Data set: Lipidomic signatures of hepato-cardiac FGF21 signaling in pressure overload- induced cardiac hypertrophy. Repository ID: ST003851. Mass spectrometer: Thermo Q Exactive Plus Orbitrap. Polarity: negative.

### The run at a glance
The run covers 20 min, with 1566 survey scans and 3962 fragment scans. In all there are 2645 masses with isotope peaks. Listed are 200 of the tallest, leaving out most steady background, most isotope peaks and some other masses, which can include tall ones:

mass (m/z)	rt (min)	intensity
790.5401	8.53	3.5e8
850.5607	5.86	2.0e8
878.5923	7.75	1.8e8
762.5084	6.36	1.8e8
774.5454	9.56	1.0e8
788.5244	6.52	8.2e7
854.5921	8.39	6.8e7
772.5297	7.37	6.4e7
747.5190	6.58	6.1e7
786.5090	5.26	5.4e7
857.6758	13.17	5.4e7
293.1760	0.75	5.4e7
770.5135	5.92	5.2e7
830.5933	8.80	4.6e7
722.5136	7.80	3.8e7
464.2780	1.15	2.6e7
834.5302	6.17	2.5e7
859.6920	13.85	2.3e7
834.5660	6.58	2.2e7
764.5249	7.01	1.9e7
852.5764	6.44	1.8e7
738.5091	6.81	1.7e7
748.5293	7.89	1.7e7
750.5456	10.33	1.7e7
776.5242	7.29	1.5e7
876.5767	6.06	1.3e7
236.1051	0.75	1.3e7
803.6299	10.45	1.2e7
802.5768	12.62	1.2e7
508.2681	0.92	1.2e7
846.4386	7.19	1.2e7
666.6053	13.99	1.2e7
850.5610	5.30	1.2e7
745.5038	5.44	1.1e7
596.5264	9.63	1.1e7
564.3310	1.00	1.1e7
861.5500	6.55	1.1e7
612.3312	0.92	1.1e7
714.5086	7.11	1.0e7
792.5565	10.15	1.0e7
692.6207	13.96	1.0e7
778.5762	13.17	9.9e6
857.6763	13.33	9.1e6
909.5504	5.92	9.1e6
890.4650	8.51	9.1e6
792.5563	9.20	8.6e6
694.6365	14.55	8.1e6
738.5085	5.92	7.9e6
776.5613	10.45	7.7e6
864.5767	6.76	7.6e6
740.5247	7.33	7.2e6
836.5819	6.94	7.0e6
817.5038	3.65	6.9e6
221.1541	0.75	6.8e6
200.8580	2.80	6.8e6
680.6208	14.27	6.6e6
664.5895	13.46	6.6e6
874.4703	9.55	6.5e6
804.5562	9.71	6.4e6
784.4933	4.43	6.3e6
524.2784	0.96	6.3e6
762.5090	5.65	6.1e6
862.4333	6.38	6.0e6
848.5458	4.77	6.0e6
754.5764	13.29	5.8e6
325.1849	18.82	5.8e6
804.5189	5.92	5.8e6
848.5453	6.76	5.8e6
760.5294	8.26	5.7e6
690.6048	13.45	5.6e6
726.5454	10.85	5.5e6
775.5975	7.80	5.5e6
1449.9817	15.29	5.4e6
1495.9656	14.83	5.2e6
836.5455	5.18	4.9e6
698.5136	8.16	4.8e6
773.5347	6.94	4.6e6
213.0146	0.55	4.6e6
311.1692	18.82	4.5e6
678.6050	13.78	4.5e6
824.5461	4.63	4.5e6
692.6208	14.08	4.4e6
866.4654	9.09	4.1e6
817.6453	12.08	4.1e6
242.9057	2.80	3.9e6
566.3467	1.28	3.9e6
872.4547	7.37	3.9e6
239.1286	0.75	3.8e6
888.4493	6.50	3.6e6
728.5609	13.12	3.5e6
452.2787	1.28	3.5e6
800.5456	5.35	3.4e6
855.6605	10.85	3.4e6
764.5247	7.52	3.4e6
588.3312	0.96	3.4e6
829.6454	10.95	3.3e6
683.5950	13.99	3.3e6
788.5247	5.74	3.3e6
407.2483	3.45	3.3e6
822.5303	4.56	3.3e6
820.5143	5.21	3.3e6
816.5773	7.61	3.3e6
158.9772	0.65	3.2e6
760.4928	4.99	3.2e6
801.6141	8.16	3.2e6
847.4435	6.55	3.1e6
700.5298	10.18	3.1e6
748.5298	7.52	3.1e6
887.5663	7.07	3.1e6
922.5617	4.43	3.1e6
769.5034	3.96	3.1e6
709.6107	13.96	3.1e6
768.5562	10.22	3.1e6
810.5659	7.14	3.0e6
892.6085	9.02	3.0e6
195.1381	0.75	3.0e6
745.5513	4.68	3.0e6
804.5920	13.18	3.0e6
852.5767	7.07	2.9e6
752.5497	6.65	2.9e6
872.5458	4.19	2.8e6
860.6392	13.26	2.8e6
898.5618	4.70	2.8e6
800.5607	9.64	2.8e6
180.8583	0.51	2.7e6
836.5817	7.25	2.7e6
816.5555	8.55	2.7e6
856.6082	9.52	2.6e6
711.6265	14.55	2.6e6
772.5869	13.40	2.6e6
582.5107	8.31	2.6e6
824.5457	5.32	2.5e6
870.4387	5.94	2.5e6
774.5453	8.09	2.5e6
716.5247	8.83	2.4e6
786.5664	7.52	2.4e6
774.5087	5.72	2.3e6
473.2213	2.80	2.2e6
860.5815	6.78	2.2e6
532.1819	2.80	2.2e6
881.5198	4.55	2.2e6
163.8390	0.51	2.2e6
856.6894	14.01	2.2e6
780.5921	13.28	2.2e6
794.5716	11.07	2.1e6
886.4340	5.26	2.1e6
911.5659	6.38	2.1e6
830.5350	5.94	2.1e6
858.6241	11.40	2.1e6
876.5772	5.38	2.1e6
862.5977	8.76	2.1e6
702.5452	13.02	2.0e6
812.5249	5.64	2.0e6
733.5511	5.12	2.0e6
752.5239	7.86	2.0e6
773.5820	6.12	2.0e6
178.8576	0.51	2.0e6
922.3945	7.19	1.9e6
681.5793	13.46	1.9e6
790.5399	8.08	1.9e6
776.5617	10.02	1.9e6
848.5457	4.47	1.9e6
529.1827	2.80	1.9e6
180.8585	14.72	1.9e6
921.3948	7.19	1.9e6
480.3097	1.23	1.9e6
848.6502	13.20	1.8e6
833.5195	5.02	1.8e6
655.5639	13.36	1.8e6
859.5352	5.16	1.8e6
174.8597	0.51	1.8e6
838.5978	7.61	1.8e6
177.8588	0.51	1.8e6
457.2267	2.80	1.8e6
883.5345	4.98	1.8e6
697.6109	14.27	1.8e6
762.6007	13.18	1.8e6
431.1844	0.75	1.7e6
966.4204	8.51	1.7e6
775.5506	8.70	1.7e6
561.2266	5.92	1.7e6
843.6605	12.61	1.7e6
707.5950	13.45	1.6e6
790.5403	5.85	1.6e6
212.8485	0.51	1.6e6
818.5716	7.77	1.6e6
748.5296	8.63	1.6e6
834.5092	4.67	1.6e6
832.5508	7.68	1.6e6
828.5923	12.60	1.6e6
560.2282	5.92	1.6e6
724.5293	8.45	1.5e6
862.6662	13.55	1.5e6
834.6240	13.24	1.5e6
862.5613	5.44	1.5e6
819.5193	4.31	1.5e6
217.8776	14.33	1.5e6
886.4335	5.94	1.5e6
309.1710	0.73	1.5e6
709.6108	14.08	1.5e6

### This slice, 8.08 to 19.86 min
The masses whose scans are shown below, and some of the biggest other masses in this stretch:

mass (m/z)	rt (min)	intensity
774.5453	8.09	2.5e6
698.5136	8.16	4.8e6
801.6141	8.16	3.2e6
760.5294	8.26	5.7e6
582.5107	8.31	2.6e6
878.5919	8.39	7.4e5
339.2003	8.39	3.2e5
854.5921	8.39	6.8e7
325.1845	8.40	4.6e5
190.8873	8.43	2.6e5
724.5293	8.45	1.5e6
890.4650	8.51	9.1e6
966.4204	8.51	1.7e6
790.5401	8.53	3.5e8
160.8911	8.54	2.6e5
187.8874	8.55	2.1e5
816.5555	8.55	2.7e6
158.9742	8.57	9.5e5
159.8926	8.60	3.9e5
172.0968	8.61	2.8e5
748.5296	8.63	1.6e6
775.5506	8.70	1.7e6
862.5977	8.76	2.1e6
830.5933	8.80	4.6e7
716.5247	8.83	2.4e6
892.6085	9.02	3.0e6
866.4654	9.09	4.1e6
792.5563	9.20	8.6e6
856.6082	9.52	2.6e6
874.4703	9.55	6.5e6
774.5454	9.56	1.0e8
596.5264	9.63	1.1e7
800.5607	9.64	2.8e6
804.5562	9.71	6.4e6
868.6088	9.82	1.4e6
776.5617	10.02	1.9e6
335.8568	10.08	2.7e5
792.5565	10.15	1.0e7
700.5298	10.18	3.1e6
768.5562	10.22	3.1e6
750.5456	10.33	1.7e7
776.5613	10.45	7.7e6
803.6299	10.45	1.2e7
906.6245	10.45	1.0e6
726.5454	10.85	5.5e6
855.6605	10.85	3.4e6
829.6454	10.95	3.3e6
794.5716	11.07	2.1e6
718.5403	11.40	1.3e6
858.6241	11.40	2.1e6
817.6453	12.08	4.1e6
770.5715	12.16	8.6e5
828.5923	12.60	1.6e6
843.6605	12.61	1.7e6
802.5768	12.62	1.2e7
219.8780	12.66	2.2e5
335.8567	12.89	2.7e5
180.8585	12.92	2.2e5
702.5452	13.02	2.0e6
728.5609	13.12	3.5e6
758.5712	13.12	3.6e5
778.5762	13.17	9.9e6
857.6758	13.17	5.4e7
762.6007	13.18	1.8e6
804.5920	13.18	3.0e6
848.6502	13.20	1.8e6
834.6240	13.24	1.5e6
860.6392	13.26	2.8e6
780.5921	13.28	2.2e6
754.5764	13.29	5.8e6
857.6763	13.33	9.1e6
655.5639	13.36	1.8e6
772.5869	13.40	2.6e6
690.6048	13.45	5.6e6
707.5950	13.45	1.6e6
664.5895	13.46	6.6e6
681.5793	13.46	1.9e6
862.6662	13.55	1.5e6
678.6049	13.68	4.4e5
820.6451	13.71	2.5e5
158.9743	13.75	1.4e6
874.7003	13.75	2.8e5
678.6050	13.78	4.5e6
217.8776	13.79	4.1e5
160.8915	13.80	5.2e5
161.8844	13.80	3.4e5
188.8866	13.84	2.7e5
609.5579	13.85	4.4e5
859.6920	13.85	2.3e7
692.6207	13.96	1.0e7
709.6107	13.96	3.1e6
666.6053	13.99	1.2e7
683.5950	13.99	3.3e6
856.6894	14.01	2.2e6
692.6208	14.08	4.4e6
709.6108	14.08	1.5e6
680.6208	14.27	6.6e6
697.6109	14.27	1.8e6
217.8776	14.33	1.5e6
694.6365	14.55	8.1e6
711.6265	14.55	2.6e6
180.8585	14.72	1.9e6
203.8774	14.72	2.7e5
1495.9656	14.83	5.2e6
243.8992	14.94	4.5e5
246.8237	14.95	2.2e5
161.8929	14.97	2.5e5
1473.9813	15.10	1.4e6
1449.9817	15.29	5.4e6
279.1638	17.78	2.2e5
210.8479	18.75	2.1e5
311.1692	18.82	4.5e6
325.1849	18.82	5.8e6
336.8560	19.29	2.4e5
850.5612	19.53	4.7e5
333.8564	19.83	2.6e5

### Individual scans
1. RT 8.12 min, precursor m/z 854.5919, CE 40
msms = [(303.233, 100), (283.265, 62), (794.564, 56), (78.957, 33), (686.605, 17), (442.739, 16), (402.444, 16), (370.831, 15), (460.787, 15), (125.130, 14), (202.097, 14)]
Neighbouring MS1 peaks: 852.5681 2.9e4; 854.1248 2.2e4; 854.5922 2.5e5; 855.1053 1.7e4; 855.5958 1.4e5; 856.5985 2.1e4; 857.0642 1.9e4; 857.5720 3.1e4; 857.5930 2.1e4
Ion formula C47H85NO10P-; adduct and structure open. (p = 0.98). Class: Glycerophospholipids. A better scan would help confirm this.
Peak assignments:
  283.265 = C18H35O2-
  303.233 = C20H31O2-

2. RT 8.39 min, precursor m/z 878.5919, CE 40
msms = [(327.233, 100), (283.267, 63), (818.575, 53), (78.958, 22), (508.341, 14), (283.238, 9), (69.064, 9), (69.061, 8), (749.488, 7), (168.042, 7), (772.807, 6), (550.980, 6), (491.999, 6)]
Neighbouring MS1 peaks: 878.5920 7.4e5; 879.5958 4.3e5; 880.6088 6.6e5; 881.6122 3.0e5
Ion formula C49H85NO10P-; adduct and structure open. A better scan would help confirm this.

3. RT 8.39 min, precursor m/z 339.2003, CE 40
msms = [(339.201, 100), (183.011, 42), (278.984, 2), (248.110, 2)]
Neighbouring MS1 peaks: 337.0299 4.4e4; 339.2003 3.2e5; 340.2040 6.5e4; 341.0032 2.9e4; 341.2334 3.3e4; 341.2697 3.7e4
Tentative composition C19H31O3S-. (p = 0.53).
Peak assignments:
  183.011 = C8H7O3S- (C11H24 lost)
  339.201 = precursor

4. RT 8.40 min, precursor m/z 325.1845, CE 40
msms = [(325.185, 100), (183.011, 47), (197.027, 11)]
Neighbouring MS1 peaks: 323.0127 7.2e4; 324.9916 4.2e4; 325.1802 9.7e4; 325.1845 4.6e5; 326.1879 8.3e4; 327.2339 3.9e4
Tentatively 4-dodecan-6-ylbenzenesulfonic acid, CCCCCCC(CCCCC)c1ccc(S(=O)(=O)O)cc1 or a related isomer (C18H30O3S, [M-H]-). (p = 0.52). Class: Benzene and substituted derivatives.
Peak assignments:
  183.011 = C8H7O3S- (C10H22 lost)
  197.027 = C9H9O3S- (C9H20 lost)
  325.185 = precursor

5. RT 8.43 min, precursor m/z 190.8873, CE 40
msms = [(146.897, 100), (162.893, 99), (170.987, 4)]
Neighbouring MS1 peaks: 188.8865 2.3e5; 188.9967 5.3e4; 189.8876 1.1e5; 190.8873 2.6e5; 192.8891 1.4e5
Reads as inorganic or metal-containing ion. (p = 0.80)

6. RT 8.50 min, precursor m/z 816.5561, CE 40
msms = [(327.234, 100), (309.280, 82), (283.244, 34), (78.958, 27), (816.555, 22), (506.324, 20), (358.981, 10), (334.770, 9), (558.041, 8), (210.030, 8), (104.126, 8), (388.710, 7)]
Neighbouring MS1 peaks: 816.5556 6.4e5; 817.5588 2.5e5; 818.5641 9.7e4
C47H79NO8P-; most likely C47H80NO8P as [M-H]-. No structure assigned. (p = 0.98). Class: Glycerophospholipids.
Peak assignments:
  309.280 = C20H37O2-
  506.324 = C25H49NO7P-
  816.555 = precursor

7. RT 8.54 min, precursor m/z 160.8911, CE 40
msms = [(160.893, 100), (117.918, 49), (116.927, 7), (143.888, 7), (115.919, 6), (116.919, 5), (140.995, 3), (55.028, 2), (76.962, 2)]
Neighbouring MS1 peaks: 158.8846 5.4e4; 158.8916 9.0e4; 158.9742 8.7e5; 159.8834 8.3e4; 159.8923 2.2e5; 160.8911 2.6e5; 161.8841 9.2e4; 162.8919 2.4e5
Reads as inorganic or metal-containing ion. (p = 0.80)

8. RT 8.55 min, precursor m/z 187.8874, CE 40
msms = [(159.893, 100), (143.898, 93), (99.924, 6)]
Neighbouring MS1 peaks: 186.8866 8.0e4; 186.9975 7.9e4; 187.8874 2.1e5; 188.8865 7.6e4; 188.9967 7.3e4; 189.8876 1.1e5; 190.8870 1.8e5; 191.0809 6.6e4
Reads as inorganic or metal-containing ion. (p = 0.80)

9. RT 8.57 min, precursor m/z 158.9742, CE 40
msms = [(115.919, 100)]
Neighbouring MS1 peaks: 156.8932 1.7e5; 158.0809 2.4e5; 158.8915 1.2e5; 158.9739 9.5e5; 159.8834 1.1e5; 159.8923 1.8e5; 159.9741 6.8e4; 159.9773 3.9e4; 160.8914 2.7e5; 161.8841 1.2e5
Reads as inorganic or metal-containing ion. (p = 0.80)

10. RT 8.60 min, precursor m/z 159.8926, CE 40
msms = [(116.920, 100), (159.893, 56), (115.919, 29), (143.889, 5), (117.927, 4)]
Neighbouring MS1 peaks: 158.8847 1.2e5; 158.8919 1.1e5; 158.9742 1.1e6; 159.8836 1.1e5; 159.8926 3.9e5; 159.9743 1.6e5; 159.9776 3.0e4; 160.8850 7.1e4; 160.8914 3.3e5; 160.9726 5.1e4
Reads as inorganic or metal-containing ion. (p = 0.80)

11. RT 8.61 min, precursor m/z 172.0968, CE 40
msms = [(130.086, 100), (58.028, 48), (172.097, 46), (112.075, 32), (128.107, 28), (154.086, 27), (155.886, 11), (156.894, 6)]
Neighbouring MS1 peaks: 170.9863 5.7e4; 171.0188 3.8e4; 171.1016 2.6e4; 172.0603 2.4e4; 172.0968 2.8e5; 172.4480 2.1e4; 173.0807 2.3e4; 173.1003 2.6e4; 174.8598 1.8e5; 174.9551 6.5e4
Ion formula C8H14NO3-; adduct and structure open.

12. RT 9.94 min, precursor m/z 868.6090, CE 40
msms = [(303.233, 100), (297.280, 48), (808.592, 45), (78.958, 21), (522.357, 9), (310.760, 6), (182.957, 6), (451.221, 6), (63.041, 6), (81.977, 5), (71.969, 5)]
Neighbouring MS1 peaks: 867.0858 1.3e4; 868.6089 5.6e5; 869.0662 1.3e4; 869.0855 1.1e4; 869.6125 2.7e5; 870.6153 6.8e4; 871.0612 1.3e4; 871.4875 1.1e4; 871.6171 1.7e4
C48H87NO10P-; most likely C47H86NO8P as [M+HCOO]-. No structure assigned. (p = 0.98). Class: Glycerophospholipids.
Peak assignments:
  297.280 = C19H37O2-
  303.233 = C20H31O2-
  522.357 = C26H53NO7P-

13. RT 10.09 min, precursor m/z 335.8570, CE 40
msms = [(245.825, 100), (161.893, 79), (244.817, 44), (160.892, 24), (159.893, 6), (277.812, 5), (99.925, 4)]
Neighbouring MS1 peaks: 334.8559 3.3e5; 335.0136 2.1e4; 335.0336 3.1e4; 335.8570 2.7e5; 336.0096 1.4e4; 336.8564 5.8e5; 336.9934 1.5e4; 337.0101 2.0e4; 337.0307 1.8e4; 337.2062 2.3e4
Reads as inorganic or metal-containing ion. (p = 0.80)

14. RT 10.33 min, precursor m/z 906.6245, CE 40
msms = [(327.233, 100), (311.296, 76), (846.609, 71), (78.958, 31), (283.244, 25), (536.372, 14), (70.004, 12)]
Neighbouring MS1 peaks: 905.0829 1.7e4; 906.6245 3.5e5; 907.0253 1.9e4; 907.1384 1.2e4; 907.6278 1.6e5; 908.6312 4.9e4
C51H89NO10P-; most likely C50H88NO8P as [M+HCOO]-. No structure assigned. (p = 0.99). Class: Glycerophospholipids.
Peak assignments:
  283.244 = C21H31-
  311.296 = C20H39O2-
  327.233 = C22H31O2-
  536.372 = C27H55NO7P-

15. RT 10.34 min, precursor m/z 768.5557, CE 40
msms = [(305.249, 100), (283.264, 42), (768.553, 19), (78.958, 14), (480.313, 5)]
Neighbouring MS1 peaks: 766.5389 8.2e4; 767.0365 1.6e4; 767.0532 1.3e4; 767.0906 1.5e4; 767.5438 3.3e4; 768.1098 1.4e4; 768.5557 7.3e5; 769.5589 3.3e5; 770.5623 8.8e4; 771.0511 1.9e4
C43H79NO8P-; most likely C43H80NO8P as [M-H]-. No structure assigned. (p = 0.99). Class: Glycerophospholipids.
Peak assignments:
  283.264 = C18H35O2-
  305.249 = C20H33O2-
  768.553 = precursor

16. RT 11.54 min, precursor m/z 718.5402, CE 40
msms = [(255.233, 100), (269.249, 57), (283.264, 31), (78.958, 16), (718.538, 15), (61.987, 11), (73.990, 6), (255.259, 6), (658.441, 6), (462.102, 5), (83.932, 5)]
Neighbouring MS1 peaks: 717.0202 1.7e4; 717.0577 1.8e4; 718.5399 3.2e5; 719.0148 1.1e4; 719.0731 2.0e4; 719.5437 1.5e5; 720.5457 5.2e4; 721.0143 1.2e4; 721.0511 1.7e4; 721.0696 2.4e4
Ion formula C39H77NO8P-; adduct and structure open. (p = 1.00). Class: Glycerophospholipids.
Peak assignments:
  255.233 = C16H31O2-
  269.249 = C17H33O2-
  283.264 = C18H35O2-
  718.538 = precursor

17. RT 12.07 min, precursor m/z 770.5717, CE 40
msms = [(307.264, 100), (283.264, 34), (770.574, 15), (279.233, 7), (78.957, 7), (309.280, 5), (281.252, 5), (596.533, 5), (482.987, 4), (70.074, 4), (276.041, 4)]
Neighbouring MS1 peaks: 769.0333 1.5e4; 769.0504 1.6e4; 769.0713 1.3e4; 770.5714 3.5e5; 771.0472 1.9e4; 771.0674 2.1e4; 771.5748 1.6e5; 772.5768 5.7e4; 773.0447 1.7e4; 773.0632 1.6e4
C43H81NO8P-; most likely C43H82NO8P as [M-H]-. No structure assigned. (p = 0.99). Class: Glycerophospholipids.
Peak assignments:
  279.233 = C18H31O2-
  283.264 = C18H35O2-
  307.264 = C20H35O2-
  309.280 = C20H37O2-
  770.574 = precursor

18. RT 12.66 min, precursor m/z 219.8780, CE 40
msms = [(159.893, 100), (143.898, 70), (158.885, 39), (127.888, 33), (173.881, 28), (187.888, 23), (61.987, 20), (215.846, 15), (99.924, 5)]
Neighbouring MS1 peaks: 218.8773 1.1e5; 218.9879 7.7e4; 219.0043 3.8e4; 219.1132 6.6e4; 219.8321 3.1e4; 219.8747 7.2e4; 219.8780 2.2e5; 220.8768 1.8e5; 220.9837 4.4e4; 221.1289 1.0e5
Reads as inorganic or metal-containing ion. (p = 0.80)

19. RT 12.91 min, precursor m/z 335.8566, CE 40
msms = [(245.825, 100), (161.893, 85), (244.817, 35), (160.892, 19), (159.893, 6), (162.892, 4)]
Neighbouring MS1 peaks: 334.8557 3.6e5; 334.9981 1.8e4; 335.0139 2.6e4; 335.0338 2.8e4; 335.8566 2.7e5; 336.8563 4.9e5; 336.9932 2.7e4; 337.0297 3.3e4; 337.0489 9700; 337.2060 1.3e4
Reads as inorganic or metal-containing ion. (p = 0.80)

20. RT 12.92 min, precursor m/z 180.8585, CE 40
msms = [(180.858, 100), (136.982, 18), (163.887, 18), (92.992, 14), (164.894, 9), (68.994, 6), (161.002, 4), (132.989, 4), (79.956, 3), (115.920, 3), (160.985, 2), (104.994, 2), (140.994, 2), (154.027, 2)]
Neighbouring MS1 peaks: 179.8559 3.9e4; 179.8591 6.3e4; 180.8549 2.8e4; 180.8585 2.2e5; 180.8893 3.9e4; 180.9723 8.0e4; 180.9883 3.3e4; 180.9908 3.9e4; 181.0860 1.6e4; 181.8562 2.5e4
Reads as inorganic or metal-containing ion. A better scan would help confirm this. (p = 0.78) The spectrum may be mixed.

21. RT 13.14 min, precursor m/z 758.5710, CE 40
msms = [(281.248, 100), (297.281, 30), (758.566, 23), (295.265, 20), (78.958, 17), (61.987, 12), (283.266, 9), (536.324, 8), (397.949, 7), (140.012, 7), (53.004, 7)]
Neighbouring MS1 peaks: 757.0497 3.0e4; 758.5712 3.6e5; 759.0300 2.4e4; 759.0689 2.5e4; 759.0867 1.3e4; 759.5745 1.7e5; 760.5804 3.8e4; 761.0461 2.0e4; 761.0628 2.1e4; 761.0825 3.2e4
Fragments are those of a phosphatidylethanolamine. Mass fits PE 18:1_19:0, C42H82NO8P, as [M-H]-.
Peak assignments:
  53.004 = C3HO-
  140.012 = C2H7NO4P-
  281.248 = C18H33O2-
  295.265 = C19H35O2-
  297.281 = C19H37O2-
  758.566 = precursor

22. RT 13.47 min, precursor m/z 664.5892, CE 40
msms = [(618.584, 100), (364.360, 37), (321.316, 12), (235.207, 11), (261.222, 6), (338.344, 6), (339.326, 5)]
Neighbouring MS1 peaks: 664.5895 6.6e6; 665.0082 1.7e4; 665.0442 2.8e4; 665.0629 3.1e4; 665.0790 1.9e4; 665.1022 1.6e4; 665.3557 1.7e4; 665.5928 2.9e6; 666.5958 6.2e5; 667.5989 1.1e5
Ion formula C41H78NO5-; adduct and structure open. (p = 1.00). Class: Fatty Acyls.
Peak assignments:
  235.207 = C16H27O-
  261.222 = C18H29O-
  321.316 = C22H41O-
  339.326 = C22H43O2-
  618.584 = C40H76NO3- (CH2O2 lost)

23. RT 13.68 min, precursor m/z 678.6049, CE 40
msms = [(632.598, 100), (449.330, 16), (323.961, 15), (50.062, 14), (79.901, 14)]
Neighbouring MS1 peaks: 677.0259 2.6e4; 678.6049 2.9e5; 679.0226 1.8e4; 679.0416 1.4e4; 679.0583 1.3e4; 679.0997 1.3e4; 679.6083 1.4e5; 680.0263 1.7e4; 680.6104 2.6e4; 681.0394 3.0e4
Ion formula C42H80NO5-; adduct and structure open. (p = 0.99).
Peak assignments:
  632.598 = C41H78NO3- (CH2O2 lost)

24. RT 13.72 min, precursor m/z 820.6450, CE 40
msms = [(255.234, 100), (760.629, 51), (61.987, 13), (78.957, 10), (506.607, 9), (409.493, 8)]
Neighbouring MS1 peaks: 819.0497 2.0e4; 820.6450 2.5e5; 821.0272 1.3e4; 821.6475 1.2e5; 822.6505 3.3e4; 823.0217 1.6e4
Ion formula C45H91NO9P-; adduct and structure open. (p = 0.97). Class: Glycerophospholipids. A better scan would help confirm this.
Peak assignments:
  255.234 = C16H31O2-

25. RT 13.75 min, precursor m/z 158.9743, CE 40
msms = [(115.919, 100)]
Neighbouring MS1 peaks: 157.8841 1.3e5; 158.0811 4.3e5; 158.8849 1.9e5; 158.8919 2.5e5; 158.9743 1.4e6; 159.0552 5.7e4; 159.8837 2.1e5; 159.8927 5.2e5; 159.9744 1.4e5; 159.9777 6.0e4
Reads as inorganic or metal-containing ion. (p = 0.80)

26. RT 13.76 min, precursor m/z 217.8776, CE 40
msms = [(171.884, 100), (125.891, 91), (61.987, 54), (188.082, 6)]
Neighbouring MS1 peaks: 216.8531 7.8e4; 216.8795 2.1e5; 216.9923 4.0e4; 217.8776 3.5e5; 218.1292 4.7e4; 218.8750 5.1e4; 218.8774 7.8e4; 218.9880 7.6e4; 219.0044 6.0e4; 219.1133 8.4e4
Reads as inorganic or metal-containing ion. (p = 0.80)

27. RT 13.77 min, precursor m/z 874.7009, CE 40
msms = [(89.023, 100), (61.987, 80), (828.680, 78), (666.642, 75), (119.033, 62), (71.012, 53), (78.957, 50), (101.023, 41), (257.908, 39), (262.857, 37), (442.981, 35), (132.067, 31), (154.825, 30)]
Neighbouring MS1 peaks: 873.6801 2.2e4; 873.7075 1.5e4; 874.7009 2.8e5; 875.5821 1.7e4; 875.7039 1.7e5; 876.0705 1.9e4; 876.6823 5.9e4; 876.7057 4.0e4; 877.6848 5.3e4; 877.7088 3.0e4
Tentative composition C49H96NO11-. A better scan would help confirm this. Some main peaks are unassigned, so the spectrum may be mixed.

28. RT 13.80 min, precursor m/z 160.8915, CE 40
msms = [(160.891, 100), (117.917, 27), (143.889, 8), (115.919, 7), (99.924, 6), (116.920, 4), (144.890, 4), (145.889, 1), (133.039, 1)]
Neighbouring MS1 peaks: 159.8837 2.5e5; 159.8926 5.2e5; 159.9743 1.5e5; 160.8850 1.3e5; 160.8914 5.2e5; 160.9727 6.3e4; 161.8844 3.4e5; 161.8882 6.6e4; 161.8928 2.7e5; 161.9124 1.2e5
Reads as inorganic or metal-containing ion. (p = 0.80)

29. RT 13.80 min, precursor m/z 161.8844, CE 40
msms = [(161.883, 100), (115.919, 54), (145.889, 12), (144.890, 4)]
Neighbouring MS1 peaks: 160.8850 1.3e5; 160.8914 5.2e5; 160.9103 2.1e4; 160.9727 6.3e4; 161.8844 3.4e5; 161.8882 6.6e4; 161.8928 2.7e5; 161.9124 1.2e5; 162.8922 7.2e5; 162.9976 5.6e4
Reads as inorganic or metal-containing ion. (p = 0.80) The spectrum may be mixed.

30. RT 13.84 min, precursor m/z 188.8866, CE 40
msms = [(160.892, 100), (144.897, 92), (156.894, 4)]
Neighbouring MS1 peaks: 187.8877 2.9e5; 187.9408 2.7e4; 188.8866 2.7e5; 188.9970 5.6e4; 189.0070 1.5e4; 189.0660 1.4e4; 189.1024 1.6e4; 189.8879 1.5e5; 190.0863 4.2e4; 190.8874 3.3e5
Reads as inorganic or metal-containing ion. (p = 0.80)

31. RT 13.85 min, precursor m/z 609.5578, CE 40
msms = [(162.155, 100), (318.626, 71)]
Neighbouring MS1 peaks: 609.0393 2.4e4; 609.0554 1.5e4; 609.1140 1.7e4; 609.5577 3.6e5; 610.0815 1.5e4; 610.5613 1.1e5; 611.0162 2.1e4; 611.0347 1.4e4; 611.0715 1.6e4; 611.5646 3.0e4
Tentative composition C37H73N2O4-. A better scan would help confirm this. Some main peaks are unassigned, so the spectrum may be mixed.

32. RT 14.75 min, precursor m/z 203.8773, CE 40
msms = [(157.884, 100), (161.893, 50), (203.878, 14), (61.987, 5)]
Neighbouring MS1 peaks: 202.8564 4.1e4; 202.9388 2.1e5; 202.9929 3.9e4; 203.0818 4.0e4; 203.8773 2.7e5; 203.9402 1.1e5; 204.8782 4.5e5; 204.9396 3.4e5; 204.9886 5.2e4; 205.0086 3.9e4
Reads as inorganic or metal-containing ion. (p = 0.80)

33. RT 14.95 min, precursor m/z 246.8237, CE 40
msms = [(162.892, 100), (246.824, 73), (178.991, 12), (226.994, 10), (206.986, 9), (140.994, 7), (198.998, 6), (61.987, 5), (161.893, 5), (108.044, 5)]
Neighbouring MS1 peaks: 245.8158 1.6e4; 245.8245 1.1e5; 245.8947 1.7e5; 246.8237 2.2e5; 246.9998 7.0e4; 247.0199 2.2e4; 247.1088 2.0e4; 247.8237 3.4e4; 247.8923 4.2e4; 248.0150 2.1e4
Reads as inorganic or metal-containing ion. A better scan would help confirm this. (p = 0.78)

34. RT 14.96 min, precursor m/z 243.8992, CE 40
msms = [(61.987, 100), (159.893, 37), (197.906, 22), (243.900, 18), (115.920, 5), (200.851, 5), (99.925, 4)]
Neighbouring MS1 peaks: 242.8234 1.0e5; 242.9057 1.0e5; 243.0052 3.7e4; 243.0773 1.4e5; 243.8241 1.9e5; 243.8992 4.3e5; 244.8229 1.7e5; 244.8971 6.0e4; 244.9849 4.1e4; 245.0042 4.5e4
Reads as inorganic or metal-containing ion. A better scan would help confirm this. (p = 0.78)

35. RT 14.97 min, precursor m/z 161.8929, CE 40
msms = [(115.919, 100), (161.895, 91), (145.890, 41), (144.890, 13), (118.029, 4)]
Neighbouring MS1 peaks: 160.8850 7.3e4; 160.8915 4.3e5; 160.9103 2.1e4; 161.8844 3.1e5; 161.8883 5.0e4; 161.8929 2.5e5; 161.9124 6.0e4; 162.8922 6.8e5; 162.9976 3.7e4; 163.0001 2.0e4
Reads as inorganic or metal-containing ion. (p = 0.80) The spectrum may be mixed.

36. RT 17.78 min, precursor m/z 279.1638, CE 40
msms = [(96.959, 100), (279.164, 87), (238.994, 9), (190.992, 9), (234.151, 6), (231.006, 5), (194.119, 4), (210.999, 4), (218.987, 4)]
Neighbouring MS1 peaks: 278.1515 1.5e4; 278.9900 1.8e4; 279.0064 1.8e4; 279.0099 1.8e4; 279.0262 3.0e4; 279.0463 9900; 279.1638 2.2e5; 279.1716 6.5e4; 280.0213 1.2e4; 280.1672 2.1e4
C13H27O4S-; most likely C13H28O4S as [M-H]-. No structure assigned.

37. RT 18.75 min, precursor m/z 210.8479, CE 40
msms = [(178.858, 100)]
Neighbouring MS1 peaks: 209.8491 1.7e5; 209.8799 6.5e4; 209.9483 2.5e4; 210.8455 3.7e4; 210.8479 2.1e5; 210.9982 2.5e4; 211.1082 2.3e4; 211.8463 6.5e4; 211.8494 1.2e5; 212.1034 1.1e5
Reads as inorganic or metal-containing ion. (p = 0.80)

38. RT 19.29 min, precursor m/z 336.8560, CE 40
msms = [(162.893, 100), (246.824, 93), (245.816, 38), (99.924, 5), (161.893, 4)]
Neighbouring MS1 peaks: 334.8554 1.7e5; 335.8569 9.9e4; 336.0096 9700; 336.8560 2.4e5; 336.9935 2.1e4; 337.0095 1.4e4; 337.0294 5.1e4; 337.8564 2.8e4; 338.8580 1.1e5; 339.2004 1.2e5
Reads as inorganic or metal-containing ion. (p = 0.80)

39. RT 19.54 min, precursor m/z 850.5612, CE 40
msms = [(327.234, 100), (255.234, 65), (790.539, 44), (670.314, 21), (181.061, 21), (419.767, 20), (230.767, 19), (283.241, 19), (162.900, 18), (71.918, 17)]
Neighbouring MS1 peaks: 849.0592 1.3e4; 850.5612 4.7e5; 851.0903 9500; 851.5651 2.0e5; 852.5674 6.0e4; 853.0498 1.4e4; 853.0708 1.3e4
Tentative composition C47H81NO10P-. The call may need more than this one scan.

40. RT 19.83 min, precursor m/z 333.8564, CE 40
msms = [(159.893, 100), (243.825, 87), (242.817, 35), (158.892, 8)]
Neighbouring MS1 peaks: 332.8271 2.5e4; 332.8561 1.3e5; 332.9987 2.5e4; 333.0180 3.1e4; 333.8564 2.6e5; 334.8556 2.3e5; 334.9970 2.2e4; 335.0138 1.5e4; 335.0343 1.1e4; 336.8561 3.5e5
Reads as inorganic or metal-containing ion. (p = 0.80)

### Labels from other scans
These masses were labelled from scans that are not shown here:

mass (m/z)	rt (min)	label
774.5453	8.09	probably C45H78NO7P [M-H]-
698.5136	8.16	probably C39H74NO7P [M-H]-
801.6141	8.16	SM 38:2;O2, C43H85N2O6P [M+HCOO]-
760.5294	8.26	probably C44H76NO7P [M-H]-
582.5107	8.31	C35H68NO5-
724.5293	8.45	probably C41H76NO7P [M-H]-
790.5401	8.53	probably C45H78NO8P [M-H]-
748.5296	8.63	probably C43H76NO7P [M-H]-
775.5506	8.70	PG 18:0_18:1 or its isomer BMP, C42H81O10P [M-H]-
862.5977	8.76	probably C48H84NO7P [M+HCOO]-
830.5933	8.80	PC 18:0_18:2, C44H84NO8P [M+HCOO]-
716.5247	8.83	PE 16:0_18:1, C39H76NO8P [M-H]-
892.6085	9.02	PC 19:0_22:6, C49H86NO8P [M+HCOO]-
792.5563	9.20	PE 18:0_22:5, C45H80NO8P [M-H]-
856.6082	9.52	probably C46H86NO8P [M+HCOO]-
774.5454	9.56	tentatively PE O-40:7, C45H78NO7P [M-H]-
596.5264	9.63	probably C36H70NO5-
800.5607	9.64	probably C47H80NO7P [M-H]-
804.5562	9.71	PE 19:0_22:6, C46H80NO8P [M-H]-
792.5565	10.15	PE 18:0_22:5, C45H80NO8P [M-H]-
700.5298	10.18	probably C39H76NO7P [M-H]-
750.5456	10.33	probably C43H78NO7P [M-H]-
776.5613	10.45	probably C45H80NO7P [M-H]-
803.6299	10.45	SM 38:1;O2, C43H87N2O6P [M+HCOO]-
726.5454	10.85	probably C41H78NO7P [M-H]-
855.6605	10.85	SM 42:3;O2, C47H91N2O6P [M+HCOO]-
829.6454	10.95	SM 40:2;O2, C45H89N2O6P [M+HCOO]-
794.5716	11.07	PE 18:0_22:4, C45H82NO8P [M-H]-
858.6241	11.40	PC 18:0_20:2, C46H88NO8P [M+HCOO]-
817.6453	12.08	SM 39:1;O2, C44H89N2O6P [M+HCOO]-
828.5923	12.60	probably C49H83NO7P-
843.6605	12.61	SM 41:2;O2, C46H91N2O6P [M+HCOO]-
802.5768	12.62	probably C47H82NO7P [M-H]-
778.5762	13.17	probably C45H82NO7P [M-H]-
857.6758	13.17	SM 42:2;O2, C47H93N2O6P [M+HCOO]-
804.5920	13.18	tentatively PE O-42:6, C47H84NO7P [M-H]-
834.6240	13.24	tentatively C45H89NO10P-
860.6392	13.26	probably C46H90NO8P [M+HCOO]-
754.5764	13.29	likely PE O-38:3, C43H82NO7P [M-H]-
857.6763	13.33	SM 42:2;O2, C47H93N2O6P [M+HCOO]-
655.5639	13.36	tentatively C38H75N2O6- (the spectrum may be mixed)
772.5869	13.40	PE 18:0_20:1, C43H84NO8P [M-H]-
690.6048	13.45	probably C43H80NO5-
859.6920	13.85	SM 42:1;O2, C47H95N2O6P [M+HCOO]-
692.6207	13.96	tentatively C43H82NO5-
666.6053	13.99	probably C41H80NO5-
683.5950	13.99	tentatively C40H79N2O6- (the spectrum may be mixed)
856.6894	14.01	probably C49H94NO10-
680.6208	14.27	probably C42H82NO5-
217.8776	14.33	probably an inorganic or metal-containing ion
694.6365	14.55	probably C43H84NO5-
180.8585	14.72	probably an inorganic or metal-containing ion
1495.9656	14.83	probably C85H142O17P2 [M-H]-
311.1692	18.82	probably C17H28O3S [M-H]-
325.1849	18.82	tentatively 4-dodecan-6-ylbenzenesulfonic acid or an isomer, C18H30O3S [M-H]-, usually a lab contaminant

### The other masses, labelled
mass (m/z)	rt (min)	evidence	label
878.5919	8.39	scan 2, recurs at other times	probably C49H85NO10P- (perhaps background, or a peak's tail)
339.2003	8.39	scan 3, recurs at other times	tentatively C19H31O3S- (perhaps background, or a peak's tail)
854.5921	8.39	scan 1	probably C47H85NO10P-
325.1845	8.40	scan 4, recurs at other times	tentatively 4-dodecan-6-ylbenzenesulfonic acid or an isomer, C18H30O3S [M-H]-, usually a lab contaminant (perhaps background, or a peak's tail)
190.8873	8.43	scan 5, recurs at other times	probably an inorganic or metal-containing ion (perhaps background, or a peak's tail)
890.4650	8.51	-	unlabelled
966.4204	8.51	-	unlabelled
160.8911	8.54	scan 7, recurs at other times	probably an inorganic or metal-containing ion (perhaps background, or a peak's tail)
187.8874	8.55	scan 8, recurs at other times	probably an inorganic or metal-containing ion (perhaps background, or a peak's tail)
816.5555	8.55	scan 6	probably C47H80NO8P [M-H]-
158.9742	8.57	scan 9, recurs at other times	probably an inorganic or metal-containing ion (perhaps background, or a peak's tail)
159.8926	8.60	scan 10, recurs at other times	probably an inorganic or metal-containing ion (perhaps background, or a peak's tail)
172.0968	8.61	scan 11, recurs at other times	probably C8H14NO3- (perhaps background, or a peak's tail)
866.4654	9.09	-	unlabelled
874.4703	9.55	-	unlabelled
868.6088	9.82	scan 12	probably C47H86NO8P [M+HCOO]-
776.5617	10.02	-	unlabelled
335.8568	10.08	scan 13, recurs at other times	probably an inorganic or metal-containing ion (perhaps background, or a peak's tail)
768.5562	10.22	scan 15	probably C43H80NO8P [M-H]-
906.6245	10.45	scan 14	probably C50H88NO8P [M+HCOO]-
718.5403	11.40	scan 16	C39H77NO8P-
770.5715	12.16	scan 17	probably C43H82NO8P [M-H]-
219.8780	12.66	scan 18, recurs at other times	probably an inorganic or metal-containing ion (perhaps background, or a peak's tail)
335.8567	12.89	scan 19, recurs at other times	probably an inorganic or metal-containing ion (perhaps background, or a peak's tail)
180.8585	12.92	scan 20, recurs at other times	probably an inorganic or metal-containing ion (perhaps background, or a peak's tail)
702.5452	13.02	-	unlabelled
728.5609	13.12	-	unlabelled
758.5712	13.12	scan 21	PE 18:1_19:0, C42H82NO8P [M-H]-
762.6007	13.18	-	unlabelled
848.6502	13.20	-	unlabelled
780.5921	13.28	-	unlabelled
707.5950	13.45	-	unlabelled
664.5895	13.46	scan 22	C41H78NO5-
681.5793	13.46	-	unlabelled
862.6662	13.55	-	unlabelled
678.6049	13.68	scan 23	C42H80NO5-
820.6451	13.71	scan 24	probably C45H91NO9P-
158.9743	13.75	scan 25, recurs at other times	probably an inorganic or metal-containing ion (perhaps background, or a peak's tail)
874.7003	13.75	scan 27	tentatively C49H96NO11- (the spectrum may be mixed)
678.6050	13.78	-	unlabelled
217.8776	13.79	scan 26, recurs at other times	probably an inorganic or metal-containing ion (perhaps background, or a peak's tail)
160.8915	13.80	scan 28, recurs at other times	probably an inorganic or metal-containing ion (perhaps background, or a peak's tail)
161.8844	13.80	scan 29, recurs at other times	probably an inorganic or metal-containing ion (perhaps background, or a peak's tail)
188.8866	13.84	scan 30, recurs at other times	probably an inorganic or metal-containing ion (perhaps background, or a peak's tail)
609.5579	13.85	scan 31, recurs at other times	tentatively C37H73N2O4- (the spectrum may be mixed) (perhaps background, or a peak's tail)
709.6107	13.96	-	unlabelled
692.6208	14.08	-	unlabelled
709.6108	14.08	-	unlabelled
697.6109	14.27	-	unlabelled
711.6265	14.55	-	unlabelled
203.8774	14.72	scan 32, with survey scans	probably an isotope peak of 201.8791
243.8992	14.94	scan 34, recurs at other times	probably an inorganic or metal-containing ion (perhaps background, or a peak's tail)
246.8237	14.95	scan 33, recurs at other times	probably an inorganic or metal-containing ion (perhaps background, or a peak's tail)
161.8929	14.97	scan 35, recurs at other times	probably an inorganic or metal-containing ion (perhaps background, or a peak's tail)
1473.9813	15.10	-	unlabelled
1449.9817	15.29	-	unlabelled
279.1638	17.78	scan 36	probably C13H28O4S [M-H]-
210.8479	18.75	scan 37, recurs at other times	probably an inorganic or metal-containing ion (perhaps background, or a peak's tail)
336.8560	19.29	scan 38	probably an inorganic or metal-containing ion
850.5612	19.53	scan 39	tentatively C47H81NO10P-
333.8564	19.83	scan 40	probably an inorganic or metal-containing ion